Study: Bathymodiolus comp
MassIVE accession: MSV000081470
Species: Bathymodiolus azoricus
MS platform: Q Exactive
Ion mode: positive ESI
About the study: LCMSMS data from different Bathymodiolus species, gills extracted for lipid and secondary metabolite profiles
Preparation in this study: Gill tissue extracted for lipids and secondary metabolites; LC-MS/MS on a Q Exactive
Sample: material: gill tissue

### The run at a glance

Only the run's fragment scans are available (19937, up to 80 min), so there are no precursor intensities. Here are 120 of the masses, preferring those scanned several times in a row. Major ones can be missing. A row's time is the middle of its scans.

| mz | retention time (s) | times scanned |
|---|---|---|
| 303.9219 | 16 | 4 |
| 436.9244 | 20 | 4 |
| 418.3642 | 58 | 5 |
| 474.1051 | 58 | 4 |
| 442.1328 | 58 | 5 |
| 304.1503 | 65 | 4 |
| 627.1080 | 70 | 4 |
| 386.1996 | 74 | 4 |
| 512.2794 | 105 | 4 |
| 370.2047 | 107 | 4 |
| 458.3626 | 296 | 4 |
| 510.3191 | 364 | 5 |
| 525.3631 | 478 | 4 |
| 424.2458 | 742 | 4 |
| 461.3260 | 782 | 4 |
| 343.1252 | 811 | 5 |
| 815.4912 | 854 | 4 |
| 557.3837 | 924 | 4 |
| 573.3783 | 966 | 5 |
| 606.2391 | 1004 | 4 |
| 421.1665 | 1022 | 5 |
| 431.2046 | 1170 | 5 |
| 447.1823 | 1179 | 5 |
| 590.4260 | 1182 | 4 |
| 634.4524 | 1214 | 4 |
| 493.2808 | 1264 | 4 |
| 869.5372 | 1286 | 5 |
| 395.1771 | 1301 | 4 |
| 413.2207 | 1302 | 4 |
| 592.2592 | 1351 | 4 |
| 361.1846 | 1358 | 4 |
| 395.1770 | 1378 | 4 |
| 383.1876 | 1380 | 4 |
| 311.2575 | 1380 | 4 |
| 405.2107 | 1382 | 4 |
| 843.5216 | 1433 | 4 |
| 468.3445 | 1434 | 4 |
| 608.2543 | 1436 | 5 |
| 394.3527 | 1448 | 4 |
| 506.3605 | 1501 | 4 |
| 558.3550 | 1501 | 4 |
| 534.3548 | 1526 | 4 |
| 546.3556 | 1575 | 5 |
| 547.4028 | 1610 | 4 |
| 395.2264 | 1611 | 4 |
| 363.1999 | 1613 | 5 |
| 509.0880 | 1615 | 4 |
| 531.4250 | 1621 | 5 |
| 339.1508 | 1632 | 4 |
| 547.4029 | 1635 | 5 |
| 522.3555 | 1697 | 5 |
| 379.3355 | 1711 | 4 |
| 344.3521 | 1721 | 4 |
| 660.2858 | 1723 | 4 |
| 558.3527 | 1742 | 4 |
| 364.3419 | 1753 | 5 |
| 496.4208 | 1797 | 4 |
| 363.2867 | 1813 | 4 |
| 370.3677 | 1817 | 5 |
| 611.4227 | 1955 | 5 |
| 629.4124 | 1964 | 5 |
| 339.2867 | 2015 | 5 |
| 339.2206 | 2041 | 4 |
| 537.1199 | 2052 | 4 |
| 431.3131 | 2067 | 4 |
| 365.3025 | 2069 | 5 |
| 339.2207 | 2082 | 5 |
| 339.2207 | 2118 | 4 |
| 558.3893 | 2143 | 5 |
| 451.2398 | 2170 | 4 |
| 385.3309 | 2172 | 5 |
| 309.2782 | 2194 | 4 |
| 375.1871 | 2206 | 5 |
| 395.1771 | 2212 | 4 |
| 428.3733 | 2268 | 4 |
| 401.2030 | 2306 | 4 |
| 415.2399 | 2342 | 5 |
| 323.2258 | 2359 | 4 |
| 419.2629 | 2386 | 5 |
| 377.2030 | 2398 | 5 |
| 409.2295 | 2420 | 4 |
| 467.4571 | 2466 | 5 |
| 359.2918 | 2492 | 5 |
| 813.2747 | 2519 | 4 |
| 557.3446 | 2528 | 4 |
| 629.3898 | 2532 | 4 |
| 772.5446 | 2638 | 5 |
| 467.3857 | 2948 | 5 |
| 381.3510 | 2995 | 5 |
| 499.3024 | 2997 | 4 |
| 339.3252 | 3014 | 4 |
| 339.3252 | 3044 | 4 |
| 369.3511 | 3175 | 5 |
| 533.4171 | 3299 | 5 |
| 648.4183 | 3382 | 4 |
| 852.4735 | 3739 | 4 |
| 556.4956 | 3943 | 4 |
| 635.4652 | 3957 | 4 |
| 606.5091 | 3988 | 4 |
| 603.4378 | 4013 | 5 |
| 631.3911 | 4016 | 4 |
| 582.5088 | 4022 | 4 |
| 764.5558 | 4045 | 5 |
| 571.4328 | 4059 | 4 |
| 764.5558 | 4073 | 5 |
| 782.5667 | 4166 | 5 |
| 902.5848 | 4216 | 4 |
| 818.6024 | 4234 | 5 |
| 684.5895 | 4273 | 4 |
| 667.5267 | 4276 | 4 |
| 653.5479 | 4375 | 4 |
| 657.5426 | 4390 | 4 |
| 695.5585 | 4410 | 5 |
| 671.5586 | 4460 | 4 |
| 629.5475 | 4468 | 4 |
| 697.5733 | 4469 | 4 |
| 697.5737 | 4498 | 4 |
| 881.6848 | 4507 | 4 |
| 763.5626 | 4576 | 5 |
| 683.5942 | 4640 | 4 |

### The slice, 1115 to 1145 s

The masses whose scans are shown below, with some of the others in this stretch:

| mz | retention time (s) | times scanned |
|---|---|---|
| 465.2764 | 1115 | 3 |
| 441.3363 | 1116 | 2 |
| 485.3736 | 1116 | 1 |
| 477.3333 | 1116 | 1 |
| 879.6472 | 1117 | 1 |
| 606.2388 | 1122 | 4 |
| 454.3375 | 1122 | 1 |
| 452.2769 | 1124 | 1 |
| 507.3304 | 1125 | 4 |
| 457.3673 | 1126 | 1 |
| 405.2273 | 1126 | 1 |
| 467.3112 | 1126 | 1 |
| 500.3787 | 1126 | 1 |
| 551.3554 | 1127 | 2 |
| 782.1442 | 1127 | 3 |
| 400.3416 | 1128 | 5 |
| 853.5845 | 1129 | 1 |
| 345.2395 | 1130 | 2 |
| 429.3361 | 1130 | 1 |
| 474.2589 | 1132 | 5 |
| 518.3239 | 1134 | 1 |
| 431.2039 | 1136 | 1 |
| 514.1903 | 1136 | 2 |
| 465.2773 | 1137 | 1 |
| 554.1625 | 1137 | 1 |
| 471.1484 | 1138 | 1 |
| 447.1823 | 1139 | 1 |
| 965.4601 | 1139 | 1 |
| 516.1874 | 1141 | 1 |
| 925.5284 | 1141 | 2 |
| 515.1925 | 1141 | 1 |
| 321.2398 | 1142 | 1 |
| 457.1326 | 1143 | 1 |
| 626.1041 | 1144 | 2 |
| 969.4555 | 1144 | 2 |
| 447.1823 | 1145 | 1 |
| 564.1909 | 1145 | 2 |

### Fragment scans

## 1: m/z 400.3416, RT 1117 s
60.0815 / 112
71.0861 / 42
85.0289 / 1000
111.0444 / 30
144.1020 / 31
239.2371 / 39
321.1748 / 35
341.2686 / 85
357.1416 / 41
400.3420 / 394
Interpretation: Ion formula C23H46NO4+; adduct and structure open. Class: Fatty Acyls.
Peaks: 60.0815: C3H10N+; 71.0861: C5H11+; 85.0289: C4H5O2+; 341.2686: C20H37O4+; 400.3420: C23H46NO4+ precursor

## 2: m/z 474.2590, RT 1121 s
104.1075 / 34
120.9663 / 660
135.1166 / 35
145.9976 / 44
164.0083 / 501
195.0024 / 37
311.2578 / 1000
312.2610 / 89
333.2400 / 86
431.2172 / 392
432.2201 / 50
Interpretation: Ion C21H42NNaO7P+, likely [M+Na]+ of C21H42NO7P; structure open. Class: Glycerophospholipids.
Peaks: 145.9976: C2H6NNaO3P+; 164.0083: C2H8NNaO4P+; 311.2578: C19H35O3+; 333.2400: C19H34NaO3+; 431.2172: C19H37NaO7P+

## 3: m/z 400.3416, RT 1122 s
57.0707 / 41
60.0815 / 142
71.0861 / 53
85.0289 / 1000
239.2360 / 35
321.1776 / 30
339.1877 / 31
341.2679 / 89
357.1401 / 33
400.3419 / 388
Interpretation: Ion formula C23H46NO4+; adduct and structure open. Class: Fatty Acyls.
Peaks: 57.0707: C4H9+; 60.0815: C3H10N+; 71.0861: C5H11+; 85.0289: C4H5O2+; 400.3419: C23H46NO4+ precursor

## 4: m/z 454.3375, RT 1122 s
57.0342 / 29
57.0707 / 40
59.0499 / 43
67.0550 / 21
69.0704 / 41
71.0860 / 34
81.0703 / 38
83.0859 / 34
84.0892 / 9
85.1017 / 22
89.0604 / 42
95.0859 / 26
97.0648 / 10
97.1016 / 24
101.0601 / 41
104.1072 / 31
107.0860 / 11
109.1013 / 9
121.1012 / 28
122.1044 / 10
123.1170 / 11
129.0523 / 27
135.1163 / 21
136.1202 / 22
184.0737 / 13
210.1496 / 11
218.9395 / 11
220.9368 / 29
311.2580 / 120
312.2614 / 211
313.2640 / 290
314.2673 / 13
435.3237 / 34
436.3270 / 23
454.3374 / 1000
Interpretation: Best ion formula, uncertain: C22H48NO8+. The call may need more than this one scan.

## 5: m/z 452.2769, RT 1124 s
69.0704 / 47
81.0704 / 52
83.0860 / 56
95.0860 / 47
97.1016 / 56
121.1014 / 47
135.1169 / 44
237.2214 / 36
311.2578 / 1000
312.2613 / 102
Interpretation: Lipid: LPE 16:1 (C21H42NO7P, [M+H]+).
Peaks: 69.0704: C5H9+; 81.0704: C6H9+; 83.0860: C6H11+; 95.0860: C7H11+; 97.1016: C7H13+; 121.1014: C9H13+; 135.1169: C10H15+; 311.2578: C19H35O3+

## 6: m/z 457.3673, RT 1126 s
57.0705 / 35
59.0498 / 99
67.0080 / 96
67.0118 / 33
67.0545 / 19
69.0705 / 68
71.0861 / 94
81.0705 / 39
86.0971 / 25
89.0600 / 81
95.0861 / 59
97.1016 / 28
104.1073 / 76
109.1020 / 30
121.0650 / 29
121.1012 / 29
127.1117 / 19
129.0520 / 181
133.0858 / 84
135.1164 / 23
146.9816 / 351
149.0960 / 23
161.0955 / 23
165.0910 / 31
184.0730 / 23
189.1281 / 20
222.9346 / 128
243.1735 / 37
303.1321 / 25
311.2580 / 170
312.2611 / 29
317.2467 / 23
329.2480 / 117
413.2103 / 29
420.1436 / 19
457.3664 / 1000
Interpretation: Ion formula C30H49O3+; adduct and structure open.

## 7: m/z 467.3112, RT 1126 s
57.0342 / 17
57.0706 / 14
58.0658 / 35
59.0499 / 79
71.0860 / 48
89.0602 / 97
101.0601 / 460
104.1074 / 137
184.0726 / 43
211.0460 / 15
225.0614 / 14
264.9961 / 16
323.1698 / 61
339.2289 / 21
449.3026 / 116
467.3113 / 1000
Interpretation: Formula only (level 4): C25H42N2O6, [M+H]+.
Peaks: 58.0658: C3H8N+; 59.0499: C3H7O+; 71.0860: C5H11+; 101.0601: C5H9O2+; 104.1074: C5H14NO+; 339.2289: C18H31N2O4+; 449.3026: C25H41N2O5+; 467.3113: C25H43N2O6+ precursor

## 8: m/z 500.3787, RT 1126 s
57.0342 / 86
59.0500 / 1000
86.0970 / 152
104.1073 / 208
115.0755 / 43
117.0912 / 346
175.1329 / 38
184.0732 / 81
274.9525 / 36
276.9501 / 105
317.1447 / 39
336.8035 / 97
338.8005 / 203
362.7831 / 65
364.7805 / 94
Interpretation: Ion formula C24H54NO9+; adduct and structure open. Class: Organooxygen compounds.
Peaks: 57.0342: C3H5O+; 59.0500: C3H7O+; 115.0755: C6H11O2+; 117.0912: C6H13O2+

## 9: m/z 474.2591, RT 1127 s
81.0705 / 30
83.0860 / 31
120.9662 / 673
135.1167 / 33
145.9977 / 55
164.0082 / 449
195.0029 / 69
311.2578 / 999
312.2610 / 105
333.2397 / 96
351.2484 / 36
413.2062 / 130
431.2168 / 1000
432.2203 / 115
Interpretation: Ion C21H42NNaO7P+, likely [M+Na]+ of C21H42NO7P; structure open. Class: Glycerophospholipids.
Peaks: 145.9977: C2H6NNaO3P+; 164.0082: C2H8NNaO4P+; 195.0029: C3H9NaO6P+; 333.2397: C19H34NaO3+; 413.2062: C19H35NaO6P+; 431.2168: C19H37NaO7P+

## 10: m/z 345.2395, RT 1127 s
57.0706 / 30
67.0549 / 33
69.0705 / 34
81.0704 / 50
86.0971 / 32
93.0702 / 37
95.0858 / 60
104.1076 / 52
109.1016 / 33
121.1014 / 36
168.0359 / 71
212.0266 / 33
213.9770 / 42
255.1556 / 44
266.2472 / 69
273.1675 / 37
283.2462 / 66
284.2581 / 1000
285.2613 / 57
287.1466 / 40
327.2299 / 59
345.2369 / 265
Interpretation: Low-mass fragments fit 104.1076 C5H14NO+, 95.0858 C7H11+, 81.0704 C6H9+.

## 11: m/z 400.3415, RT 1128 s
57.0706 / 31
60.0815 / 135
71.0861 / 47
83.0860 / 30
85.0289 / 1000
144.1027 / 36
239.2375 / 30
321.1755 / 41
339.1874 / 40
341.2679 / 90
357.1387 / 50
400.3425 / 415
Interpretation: Ion formula C23H46NO4+; adduct and structure open. Class: Fatty Acyls.
Peaks: 60.0815: C3H10N+; 71.0861: C5H11+; 85.0289: C4H5O2+; 400.3425: C23H46NO4+ precursor

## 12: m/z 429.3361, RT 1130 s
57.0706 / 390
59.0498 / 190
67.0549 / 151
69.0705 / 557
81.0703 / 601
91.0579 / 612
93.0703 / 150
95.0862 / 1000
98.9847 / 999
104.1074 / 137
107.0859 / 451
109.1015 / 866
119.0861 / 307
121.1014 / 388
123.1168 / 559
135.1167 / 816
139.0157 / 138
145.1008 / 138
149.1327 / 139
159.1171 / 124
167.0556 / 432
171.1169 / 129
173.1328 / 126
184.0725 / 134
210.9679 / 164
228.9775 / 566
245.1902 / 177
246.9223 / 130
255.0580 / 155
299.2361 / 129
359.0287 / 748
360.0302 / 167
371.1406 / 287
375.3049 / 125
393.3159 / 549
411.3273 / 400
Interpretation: Ion C28H45O3+, likely [M+H]+ of C28H44O3; structure open. Class: Steroids and steroid derivatives.
Peaks: 57.0706: C4H9+; 59.0498: C3H7O+; 67.0549: C5H7+; 69.0705: C5H9+; 81.0703: C6H9+; 93.0703: C7H9+; 95.0862: C7H11+; 107.0859: C8H11+; 109.1015: C8H13+; 119.0861: C9H11+; 121.1014: C9H13+; 123.1168: C9H15+; 135.1167: C10H15+; 145.1008: C11H13+; 149.1327: C11H17+; 159.1171: C12H15+; 171.1169: C13H15+; 173.1328: C13H17+; 245.1902: C17H25O+; 375.3049: C28H39+; 393.3159: C28H41O+; 411.3273: C28H43O2+

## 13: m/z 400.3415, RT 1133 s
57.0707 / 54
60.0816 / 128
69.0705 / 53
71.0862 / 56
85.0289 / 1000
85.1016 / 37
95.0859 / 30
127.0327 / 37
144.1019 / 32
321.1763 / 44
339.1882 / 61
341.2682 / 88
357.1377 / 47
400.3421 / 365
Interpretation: Lipid: CAR 16:0 (C23H45NO4, [M+H]+). Branching and the place of the chain on the backbone are not determined.
Peaks: 57.0707: C4H9+; 60.0816: C3H10N+; 69.0705: C5H9+; 71.0862: C5H11+; 85.0289: C4H5O2+; 400.3421: C23H46NO4+ precursor

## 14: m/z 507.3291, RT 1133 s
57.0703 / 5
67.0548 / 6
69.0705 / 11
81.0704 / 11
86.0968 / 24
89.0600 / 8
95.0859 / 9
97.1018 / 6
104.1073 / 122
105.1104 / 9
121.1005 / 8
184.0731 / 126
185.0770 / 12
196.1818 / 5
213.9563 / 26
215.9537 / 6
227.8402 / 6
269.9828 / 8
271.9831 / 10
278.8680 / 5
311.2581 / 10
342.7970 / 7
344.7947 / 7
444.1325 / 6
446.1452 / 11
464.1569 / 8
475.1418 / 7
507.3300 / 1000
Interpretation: Low-mass fragments fit 104.1073 C5H14NO+, 95.0859 C7H11+, 89.0600 C4H9O2+, 86.0968 C5H12N+, 81.0704 C6H9+, 69.0705 C5H9+, 67.0548 C5H7+. Often a marker: 104.1073 (choline); isomers are possible.

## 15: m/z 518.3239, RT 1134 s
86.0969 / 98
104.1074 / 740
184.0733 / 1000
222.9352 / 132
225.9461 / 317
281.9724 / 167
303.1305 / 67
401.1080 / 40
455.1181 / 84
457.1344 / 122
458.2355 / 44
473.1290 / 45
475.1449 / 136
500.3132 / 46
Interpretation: Level 3: LPC 18:3 | C26H48NO7P | [M+H]+.
Peaks: 86.0969: C5H12N+; 104.1074: C5H14NO+; 184.0733: C5H15NO4P+; 500.3132: C26H47NO6P+

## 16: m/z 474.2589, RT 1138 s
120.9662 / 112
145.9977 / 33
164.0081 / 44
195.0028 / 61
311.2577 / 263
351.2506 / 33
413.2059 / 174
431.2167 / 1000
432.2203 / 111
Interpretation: Ion formula C21H42NNaO7P+; adduct and structure open. Class: Glycerophospholipids.
Peaks: 164.0081: C2H8NNaO4P+; 195.0028: C3H9NaO6P+; 311.2577: C17H36NaO3+; 431.2167: C19H37NaO7P+

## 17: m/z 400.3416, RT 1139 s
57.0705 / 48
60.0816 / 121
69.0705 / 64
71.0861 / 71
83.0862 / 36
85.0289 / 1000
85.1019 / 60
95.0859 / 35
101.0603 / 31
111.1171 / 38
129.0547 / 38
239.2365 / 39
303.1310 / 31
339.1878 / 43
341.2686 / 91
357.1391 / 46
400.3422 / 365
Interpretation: Level 3: CAR 16:0 | C23H45NO4 | [M+H]+.
Peaks: 57.0705: C4H9+; 60.0816: C3H10N+; 69.0705: C5H9+; 71.0861: C5H11+; 85.0289: C4H5O2+; 85.1019: C6H13+; 341.2686: C20H37O4+; 400.3422: C23H46NO4+ precursor

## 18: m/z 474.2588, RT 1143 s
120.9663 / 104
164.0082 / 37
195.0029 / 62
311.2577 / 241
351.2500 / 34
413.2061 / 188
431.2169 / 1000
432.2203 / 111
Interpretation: Ion formula C21H42NNaO7P+; adduct and structure open. Class: Glycerophospholipids.
Peaks: 195.0029: C3H9NaO6P+; 311.2577: C17H36NaO3+; 413.2061: C19H35NaO6P+; 431.2169: C19H37NaO7P+

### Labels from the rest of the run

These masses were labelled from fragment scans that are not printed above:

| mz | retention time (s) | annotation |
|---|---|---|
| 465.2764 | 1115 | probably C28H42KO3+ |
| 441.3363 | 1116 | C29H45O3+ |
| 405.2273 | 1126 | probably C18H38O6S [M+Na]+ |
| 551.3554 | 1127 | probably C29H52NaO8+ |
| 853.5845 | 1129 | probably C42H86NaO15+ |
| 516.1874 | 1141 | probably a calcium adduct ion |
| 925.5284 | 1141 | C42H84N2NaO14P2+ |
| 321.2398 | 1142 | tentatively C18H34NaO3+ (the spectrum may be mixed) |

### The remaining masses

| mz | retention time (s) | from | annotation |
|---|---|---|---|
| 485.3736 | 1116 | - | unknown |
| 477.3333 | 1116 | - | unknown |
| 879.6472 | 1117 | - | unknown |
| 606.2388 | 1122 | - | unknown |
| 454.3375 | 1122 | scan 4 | tentatively C22H48NO8+ |
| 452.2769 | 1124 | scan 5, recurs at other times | LPE 16:1, C21H42NO7P [M+H]+ (perhaps background, or a peak's tail) |
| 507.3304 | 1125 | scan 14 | unknown |
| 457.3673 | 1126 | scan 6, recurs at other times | probably C30H49O3+ (perhaps background, or a peak's tail) |
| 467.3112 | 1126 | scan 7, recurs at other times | probably C25H42N2O6 [M+H]+ (perhaps background, or a peak's tail) |
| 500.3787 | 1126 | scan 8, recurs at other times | C24H54NO9+ (perhaps background, or a peak's tail) |
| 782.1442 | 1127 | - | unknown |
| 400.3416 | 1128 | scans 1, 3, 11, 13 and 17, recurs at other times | CAR 16:0, C23H45NO4 [M+H]+ (perhaps background, or a peak's tail) |
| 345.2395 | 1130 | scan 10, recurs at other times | unknown (perhaps background, or a peak's tail) |
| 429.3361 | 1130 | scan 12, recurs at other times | probably C28H44O3 [M+H]+ (perhaps background, or a peak's tail) |
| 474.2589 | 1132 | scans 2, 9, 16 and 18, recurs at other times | probably C21H42NO7P [M+Na]+ (perhaps background, or a peak's tail) |
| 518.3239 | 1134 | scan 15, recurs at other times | LPC 18:3, C26H48NO7P [M+H]+ (perhaps background, or a peak's tail) |
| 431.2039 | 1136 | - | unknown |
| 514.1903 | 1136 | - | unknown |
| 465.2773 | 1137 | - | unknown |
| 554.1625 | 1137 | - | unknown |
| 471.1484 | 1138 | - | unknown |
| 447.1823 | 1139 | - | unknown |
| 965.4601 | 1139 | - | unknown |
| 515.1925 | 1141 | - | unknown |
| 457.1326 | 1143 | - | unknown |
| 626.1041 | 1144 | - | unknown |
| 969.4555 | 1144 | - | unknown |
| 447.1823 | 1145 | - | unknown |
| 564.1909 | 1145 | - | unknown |